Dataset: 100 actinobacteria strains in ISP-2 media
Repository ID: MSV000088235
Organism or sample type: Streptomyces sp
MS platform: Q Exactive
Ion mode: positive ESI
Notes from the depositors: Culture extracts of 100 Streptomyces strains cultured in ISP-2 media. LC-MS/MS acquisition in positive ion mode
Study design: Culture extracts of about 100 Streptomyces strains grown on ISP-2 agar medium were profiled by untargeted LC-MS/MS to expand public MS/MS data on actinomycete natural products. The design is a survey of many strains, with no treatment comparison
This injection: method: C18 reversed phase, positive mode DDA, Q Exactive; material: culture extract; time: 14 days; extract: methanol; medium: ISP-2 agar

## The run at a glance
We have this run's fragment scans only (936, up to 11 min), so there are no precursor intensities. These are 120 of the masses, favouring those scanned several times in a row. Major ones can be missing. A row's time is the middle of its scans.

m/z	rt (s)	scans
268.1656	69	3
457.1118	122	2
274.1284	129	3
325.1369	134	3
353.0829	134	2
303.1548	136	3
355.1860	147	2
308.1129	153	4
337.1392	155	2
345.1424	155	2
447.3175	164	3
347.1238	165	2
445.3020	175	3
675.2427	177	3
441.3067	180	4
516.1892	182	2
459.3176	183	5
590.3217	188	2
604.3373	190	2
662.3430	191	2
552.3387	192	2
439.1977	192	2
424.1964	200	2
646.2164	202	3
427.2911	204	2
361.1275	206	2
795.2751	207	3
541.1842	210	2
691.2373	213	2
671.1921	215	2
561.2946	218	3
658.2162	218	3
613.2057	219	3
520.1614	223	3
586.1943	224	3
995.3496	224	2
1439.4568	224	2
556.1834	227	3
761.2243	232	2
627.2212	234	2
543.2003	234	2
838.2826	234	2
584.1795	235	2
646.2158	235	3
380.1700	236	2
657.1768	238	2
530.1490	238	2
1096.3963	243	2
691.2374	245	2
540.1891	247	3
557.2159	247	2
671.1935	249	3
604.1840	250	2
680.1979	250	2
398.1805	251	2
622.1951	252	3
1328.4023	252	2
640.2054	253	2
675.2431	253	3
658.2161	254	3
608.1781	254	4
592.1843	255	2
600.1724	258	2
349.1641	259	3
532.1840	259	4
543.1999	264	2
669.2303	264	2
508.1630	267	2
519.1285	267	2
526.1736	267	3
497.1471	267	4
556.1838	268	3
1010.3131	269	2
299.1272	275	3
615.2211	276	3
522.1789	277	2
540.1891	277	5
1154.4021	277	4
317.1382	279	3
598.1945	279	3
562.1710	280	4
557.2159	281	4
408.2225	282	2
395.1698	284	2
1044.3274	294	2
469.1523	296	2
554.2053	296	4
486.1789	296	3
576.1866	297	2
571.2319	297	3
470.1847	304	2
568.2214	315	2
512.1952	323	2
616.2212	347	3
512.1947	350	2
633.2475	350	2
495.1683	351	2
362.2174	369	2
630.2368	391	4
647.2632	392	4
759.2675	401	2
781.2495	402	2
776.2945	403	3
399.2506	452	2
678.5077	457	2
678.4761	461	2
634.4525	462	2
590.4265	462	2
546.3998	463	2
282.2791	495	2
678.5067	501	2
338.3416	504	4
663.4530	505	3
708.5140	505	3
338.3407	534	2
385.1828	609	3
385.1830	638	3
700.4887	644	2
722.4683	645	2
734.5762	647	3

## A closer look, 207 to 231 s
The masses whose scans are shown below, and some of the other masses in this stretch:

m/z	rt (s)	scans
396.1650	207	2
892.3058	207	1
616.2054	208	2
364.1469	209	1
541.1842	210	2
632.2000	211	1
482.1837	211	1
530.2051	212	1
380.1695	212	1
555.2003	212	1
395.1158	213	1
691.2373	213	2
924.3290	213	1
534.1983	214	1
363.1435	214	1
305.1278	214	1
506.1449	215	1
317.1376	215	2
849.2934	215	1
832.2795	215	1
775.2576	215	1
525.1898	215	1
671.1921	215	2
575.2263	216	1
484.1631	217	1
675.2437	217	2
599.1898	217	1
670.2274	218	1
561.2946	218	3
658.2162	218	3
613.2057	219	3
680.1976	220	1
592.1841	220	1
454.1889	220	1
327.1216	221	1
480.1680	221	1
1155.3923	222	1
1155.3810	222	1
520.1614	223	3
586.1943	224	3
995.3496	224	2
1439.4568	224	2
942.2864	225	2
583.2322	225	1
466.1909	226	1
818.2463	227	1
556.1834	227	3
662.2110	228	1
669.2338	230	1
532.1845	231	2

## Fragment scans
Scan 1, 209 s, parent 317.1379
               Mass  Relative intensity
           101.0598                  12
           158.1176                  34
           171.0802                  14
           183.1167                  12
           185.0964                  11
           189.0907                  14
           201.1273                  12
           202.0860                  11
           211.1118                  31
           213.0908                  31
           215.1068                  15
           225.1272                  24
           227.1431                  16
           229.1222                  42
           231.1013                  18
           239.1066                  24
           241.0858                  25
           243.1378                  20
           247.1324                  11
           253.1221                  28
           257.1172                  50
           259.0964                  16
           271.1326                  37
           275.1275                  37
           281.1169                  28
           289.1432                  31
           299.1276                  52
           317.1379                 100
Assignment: Ion C18H21O5+, likely [M+H]+ of C18H20O5; structure open.
Annotated peaks: 299.1276 C18H19O4+ | 289.1432 C17H21O4+ | 281.1169 C18H17O3+ | 275.1275 C16H19O4+ | 271.1326 C17H19O3+ | 259.0964 C15H15O4+ | 257.1172 C16H17O3+ | 253.1221 C17H17O2+ | 247.1324 C15H19O3+ | 243.1378 C16H19O2+ | 241.0858 C15H13O3+ | 239.1066 C16H15O2+ | 231.1013 C14H15O3+ | 229.1222 C15H17O2+ | 227.1431 C16H19O+ | 225.1272 C16H17O+ | 215.1068 C14H15O2+ | 213.0908 C14H13O2+ | 211.1118 C15H15O+ | 201.1273 C14H17O+ | 189.0907 C12H13O2+ | 185.0964 C13H13O+ | 183.1167 C14H15+ | 171.0802 C12H11O+ | 101.0598 C5H9O2+

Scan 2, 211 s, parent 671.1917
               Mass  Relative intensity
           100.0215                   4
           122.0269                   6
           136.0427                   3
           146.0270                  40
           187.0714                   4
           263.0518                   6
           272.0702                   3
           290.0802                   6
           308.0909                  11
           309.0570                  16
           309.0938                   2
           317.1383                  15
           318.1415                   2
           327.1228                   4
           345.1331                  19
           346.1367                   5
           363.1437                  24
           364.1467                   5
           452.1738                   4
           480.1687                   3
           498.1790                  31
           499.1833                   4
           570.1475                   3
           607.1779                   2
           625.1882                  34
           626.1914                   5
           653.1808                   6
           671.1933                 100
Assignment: Precursor loses H2O to 653.1808, CH2O2 to 625.1882. Ranked ion formulas (unconfirmed): C32H35N2O12S+ 0.20.

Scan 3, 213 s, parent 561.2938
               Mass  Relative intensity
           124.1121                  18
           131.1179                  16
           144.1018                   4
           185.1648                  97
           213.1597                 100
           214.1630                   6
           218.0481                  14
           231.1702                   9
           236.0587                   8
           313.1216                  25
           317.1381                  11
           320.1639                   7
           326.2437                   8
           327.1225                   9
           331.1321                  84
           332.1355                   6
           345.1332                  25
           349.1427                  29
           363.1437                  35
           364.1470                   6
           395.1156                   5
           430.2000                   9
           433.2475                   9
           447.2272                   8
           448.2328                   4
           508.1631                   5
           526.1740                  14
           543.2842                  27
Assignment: Precursor loses H2O to 543.2842. By mass alone: 124.1121 C8H14N+. Ranked ion formulas (unconfirmed): C31H42N2NaO6+ 0.28.

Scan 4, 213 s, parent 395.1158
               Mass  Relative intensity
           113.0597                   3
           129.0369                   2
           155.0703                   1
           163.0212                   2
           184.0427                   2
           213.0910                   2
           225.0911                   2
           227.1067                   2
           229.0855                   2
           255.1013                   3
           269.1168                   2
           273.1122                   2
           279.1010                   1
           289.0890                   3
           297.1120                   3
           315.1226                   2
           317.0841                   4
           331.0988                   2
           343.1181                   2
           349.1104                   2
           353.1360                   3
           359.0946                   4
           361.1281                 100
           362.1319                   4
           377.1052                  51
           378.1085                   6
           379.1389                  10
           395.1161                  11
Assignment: Precursor loses H2O to 377.1052, H2S to 361.1281. Ranked ion formulas (unconfirmed): C19H23O7S+ 0.83. If C19H23O7S+: peaks explained: 377.1052 C19H21O6S+, 361.1281 C19H21O7+.

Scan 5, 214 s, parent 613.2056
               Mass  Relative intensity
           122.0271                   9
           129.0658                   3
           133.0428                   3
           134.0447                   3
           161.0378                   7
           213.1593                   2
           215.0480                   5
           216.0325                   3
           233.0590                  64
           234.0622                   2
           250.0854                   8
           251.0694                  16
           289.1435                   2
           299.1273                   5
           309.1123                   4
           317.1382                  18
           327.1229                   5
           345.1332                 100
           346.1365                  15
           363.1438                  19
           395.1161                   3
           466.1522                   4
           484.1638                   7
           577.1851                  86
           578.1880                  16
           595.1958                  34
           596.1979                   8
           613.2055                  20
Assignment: Best formula C34H27F3N4O4 as [M+H]+; not identified further.
Annotated peaks: 613.2055 precursor | 595.1958 C34H26F3N4O3+ | 577.1851 C34H24F3N4O2+ | 484.1638 C29H21F3N3O+ | 466.1522 C29H19F3N3+ | 299.1273 C18H19O4+ | 251.0694 C16H11O3+ | 250.0854 C16H12NO2+ | 233.0590 C16H9O2+

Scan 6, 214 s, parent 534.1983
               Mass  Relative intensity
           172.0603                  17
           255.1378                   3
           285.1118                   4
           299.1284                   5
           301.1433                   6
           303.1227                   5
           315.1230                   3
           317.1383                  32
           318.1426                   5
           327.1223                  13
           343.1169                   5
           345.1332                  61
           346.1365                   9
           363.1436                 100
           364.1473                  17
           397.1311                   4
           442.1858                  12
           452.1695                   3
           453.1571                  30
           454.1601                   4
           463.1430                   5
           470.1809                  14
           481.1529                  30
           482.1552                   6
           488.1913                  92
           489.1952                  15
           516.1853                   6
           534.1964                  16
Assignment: Precursor loses CH2O2 to 488.1913, CH2O2 + H2O to 470.1809. Ranked ion formulas (unconfirmed): C27H36NO6S2+ 0.19.

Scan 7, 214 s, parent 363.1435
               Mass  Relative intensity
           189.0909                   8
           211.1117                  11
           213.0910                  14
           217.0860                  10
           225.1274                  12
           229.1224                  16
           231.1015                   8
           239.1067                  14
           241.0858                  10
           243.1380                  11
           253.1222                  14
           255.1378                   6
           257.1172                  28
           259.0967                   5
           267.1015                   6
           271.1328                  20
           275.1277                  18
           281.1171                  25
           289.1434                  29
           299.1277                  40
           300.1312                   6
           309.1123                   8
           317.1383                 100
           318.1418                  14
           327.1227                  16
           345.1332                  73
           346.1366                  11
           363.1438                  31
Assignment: Ion formula C19H23O7+; adduct and structure open.
Annotated peaks: 327.1227 C19H19O5+ | 309.1123 C19H17O4+ | 299.1277 C18H19O4+ | 289.1434 C17H21O4+ | 281.1171 C18H17O3+ | 275.1277 C16H19O4+ | 271.1328 C17H19O3+ | 267.1015 C17H15O3+ | 259.0967 C15H15O4+ | 257.1172 C16H17O3+ | 255.1378 C17H19O2+ | 253.1222 C17H17O2+ | 243.1380 C16H19O2+ | 241.0858 C15H13O3+ | 239.1067 C16H15O2+ | 231.1015 C14H15O3+ | 229.1224 C15H17O2+ | 225.1274 C16H17O+ | 217.0860 C13H13O3+ | 213.0910 C14H13O2+ | 211.1117 C15H15O+ | 189.0909 C12H13O2+

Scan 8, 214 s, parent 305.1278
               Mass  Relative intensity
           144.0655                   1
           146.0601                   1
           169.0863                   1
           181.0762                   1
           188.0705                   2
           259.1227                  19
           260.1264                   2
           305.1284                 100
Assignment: Ion C19H17N2O2+, likely [M+H]+ of C19H16N2O2; structure open.
Annotated peaks: 305.1284 precursor | 259.1227 C18H15N2+ | 188.0705 C11H10NO2+
Structure candidates for C19H16N2O2 [M+H]+, most likely first: 2,2-bis(1H-indol-3-yl)propanoic acid, CC(C(=O)O)(c1c[nH]c2ccccc12)c1c[nH]c2ccccc12, p=0.08 | 2-(Indol-3-ylmethyl)indol-3-ylacetic acid, O=C(O)Cc1c(Cc2c[nH]c3ccccc23)[nH]c2ccccc12, p=0.05 | something else, p=0.87

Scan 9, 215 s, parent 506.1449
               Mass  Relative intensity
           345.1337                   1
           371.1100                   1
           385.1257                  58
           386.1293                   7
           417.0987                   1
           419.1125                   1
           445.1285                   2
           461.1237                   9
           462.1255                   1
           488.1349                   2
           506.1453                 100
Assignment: Ion C22H29NNaO9S+, likely [M+Na]+ of C22H29NO9S; structure open. This ion alone may not settle the call.
Annotated peaks: 506.1453 precursor | 461.1237 C21H26NaO8S+ | 385.1257 C19H22NaO7+

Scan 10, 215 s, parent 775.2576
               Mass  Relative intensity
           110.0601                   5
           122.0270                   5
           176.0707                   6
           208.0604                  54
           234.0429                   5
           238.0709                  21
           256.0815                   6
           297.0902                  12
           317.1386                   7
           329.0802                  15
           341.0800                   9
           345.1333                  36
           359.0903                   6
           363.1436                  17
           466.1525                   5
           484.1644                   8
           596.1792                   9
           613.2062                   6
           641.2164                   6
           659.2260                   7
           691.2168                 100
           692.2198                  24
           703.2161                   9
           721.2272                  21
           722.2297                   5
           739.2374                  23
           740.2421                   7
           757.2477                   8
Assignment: Precursor loses 2 H2O to 739.2374, 3 H2O to 721.2272.

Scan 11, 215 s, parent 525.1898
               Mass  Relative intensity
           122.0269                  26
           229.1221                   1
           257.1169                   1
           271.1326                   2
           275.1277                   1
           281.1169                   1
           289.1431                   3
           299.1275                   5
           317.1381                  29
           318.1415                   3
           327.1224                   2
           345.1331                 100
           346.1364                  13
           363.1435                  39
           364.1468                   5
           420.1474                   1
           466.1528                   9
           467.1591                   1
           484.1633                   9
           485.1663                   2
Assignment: Ion formula C24H33N2O9S+; adduct and structure open. This ion alone may not settle the call.
Annotated peaks: 484.1633 C22H30NO9S+ | 466.1528 C22H28NO8S+ | 122.0269 C3H8NO2S+

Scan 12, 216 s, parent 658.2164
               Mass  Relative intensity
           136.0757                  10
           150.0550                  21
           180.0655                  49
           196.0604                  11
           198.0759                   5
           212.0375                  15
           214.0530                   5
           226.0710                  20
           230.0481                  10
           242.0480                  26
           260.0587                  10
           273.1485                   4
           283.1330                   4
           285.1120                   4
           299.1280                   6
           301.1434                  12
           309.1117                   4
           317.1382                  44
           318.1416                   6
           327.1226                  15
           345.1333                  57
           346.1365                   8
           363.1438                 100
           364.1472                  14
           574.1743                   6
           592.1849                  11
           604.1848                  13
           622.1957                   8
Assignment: Precursor loses 3 H2O to 604.1848. By mass alone: 136.0757 C8H10NO+.

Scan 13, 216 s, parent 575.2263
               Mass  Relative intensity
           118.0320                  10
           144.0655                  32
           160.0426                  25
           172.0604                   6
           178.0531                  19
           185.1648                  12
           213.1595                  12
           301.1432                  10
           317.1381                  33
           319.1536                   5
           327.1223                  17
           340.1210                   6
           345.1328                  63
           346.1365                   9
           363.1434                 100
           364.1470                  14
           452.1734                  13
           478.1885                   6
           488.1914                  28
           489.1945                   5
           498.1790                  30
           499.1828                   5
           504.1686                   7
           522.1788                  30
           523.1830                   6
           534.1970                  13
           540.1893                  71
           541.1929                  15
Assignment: Precursor loses H2O + NH3 to 540.1893. By mass alone: 144.0655 C6H10NO3+.

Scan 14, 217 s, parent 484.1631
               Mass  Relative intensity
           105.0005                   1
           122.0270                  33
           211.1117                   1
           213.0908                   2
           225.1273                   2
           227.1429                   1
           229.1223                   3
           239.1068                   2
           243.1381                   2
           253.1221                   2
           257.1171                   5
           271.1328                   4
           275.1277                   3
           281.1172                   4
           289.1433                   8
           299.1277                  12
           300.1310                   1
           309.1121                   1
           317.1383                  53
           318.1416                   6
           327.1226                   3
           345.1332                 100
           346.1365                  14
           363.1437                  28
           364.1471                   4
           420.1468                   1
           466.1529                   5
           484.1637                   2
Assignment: Comes out with scan 9, and together they fit one molecule, C22H29NO9S, as [M+Na]+ there and [M+H]+ here. That would make the ion C22H30NO9S+.
Annotated peaks: 484.1637 precursor | 466.1529 C22H28NO8S+ | 299.1277 C18H19O4+ | 289.1433 C17H21O4+ | 271.1328 C17H19O3+ | 257.1171 C16H17O3+ | 122.0270 C3H8NO2S+

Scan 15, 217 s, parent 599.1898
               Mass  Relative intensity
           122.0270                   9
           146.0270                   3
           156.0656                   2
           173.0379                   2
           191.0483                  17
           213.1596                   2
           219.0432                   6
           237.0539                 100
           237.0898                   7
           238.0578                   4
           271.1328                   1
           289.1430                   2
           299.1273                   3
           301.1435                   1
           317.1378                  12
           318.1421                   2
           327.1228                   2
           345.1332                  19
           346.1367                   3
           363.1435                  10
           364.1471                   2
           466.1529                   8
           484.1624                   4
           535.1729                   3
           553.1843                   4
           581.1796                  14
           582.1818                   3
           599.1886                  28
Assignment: Precursor loses H2O to 581.1796. Ranked ion formulas (unconfirmed): C29H31N2O12+ 0.23; C26H35N2O12S+ 0.08.

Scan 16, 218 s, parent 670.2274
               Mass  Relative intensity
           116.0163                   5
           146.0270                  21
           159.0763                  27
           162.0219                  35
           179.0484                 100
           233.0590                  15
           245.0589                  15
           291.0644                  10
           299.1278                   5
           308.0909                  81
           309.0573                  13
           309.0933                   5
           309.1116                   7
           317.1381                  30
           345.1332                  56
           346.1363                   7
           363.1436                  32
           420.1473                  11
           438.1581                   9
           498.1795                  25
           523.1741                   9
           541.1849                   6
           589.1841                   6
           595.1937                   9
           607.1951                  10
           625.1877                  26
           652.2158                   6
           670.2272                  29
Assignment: Ion formula probably C29H40N3O13S+.
Annotated peaks: 670.2272 precursor | 652.2158 C29H38N3O12S+ | 607.1951 C28H35N2O11S+ | 595.1937 C27H35N2O11S+ | 589.1841 C28H33N2O10S+ | 541.1849 C24H33N2O10S+ | 523.1741 C24H31N2O9S+ | 498.1795 C23H32NO9S+ | 438.1581 C21H28NO7S+ | 162.0219 C5H8NO3S+ | 159.0763 C6H11N2O3+ | 146.0270 C5H8NO2S+ | 116.0163 C4H6NOS+

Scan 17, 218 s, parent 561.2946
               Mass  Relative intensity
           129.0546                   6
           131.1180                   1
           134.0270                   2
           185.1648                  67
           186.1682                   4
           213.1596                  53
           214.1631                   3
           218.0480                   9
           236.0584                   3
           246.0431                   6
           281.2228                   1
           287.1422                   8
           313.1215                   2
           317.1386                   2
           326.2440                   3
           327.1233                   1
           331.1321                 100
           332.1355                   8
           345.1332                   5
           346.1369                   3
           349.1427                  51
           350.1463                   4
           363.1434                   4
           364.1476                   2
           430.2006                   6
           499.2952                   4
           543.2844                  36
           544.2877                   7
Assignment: Precursor loses H2O to 543.2844. Ranked ion formulas (unconfirmed): C33H41N2O6+ 0.61; C31H42N2NaO6+ 0.11. If right, neutral C33H40N2O6, [M+H]+. If C33H41N2O6+: assigned ions: 543.2844 C33H39N2O5+, 499.2952 C32H39N2O3+, 430.2006 C27H28NO4+, 349.1427 C22H21O4+, 331.1321 C22H19O3+, 287.1422 C21H19O+, 213.1596 C11H21N2O2+, 185.1648 C10H21N2O+, 129.0546 C6H9O3+.

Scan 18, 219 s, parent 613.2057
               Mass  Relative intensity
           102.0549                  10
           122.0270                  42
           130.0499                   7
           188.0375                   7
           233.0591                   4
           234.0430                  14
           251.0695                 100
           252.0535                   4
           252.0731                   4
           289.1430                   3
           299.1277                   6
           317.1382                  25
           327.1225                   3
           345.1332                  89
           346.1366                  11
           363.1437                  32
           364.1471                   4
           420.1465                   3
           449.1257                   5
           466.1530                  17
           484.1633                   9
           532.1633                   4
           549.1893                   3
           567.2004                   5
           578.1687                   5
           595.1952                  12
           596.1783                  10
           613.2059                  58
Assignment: Precursor loses H2O to 595.1952. By mass alone: 130.0499 C5H8NO3+, 102.0549 C4H8NO2+. Ranked ion formulas (unconfirmed): C27H37N2O12S+ 0.47.

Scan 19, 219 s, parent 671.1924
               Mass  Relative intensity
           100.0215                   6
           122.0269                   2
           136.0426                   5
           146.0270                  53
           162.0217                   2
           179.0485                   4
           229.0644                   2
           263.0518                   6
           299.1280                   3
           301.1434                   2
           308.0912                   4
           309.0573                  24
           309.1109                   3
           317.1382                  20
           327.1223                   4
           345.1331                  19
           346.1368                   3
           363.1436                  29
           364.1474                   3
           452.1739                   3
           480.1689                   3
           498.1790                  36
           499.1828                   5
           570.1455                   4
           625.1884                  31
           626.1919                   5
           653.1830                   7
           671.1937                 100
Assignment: Precursor loses H2O to 653.1830, CH2O2 to 625.1884. Ranked ion formulas (unconfirmed): C32H35N2O12S+ 0.10.

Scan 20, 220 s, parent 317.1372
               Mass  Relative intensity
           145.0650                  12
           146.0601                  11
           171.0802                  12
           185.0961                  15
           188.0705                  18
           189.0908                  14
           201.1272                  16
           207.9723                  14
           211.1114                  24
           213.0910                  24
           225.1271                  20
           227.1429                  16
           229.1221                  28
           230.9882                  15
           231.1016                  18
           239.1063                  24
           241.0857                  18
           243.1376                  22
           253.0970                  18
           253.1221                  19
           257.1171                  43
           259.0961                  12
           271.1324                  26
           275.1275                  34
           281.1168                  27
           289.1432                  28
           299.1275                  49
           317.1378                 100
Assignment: Ion formula C18H21O5+; adduct and structure open.
Annotated peaks: 299.1275 C18H19O4+ | 289.1432 C17H21O4+ | 281.1168 C18H17O3+ | 275.1275 C16H19O4+ | 271.1324 C17H19O3+ | 259.0961 C15H15O4+ | 257.1171 C16H17O3+ | 253.1221 C17H17O2+ | 243.1376 C16H19O2+ | 241.0857 C15H13O3+ | 239.1063 C16H15O2+ | 231.1016 C14H15O3+ | 229.1221 C15H17O2+ | 227.1429 C16H19O+ | 225.1271 C16H17O+ | 213.0910 C14H13O2+ | 211.1114 C15H15O+ | 201.1272 C14H17O+ | 189.0908 C12H13O2+ | 185.0961 C13H13O+ | 171.0802 C12H11O+ | 145.0650 C10H9O+

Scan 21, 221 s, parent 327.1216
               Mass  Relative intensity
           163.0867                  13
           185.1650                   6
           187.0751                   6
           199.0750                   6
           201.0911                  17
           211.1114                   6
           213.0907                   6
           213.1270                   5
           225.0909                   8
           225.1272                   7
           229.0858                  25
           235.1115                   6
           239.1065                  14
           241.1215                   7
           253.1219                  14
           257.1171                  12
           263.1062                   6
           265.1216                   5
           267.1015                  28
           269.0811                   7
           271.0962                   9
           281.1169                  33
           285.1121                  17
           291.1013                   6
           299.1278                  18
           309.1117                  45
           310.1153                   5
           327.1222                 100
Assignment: Ion formula C19H19O5+; adduct and structure open.
Annotated peaks: 327.1222 precursor | 309.1117 C19H17O4+ | 299.1278 C18H19O4+ | 291.1013 C19H15O3+ | 285.1121 C17H17O4+ | 281.1169 C18H17O3+ | 271.0962 C16H15O4+ | 269.0811 C16H13O4+ | 267.1015 C17H15O3+ | 265.1216 C18H17O2+ | 263.1062 C18H15O2+ | 257.1171 C16H17O3+ | 253.1219 C17H17O2+ | 241.1215 C16H17O2+ | 239.1065 C16H15O2+ | 235.1115 C17H15O+ | 229.0858 C14H13O3+ | 225.1272 C16H17O+ | 225.0909 C15H13O2+ | 213.1270 C15H17O+ | 213.0907 C14H13O2+ | 211.1114 C15H15O+ | 201.0911 C13H13O2+ | 199.0750 C13H11O2+ | 187.0751 C12H11O2+

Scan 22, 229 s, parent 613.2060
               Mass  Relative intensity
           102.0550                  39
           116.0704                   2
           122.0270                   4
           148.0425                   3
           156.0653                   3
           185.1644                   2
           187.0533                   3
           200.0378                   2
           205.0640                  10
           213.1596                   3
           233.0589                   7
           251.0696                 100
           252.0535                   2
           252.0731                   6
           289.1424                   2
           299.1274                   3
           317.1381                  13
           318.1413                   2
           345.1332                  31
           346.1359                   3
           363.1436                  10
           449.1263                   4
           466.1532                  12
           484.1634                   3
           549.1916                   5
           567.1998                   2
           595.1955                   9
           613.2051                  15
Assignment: Ranked ion formulas (unconfirmed): C21H38N2NaO17+ 0.62; C27H37N2O12S+ 0.34. If right, neutral C21H38N2O17, [M+Na]+. If C21H38N2NaO17+: assigned ions: 595.1955 C21H36N2NaO16+, 549.1916 C20H34N2NaO14+, 251.0696 C16H11O3+, 233.0589 C16H9O2+, 205.0640 C15H9O+, 102.0550 C4H8NO2+.

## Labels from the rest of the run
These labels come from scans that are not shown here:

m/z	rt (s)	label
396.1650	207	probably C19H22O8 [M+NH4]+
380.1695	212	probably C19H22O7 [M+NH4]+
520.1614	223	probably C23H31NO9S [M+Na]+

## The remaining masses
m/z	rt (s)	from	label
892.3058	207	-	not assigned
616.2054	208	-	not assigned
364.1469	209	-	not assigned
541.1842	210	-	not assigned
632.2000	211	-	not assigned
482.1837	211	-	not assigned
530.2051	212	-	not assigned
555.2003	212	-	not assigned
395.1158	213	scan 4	not assigned
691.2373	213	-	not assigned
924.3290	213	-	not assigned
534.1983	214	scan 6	not assigned
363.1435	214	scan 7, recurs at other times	C19H23O7+ (perhaps background, or a peak's tail)
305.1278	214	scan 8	probably C19H16N2O2 [M+H]+
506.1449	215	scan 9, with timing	probably [M+Na]+ of the molecule that gives 484.1631 (C22H29NO9S)
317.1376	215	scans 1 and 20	probably C18H20O5 [M+H]+
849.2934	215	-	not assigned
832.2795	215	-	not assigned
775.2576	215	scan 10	not assigned
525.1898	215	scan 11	probably C24H33N2O9S+
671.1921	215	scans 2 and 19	not assigned
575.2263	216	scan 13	not assigned
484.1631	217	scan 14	probably C22H29NO9S [M+H]+
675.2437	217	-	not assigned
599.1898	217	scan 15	not assigned
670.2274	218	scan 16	tentatively C29H40N3O13S+
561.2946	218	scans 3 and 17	not assigned
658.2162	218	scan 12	not assigned
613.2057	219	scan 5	probably C34H27F3N4O4 [M+H]+
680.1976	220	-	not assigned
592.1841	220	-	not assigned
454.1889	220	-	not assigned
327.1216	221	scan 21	C19H19O5+
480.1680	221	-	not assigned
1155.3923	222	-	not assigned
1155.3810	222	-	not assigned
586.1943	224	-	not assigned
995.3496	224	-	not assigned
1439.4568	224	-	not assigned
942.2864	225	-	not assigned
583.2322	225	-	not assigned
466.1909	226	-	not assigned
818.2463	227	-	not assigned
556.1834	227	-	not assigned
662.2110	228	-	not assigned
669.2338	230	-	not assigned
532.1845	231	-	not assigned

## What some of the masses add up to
- At 217 s, 2 masses probably come from one molecule, C22H29NO9S: 484.1631 [M+H]+ and 506.1449 [M+Na]+.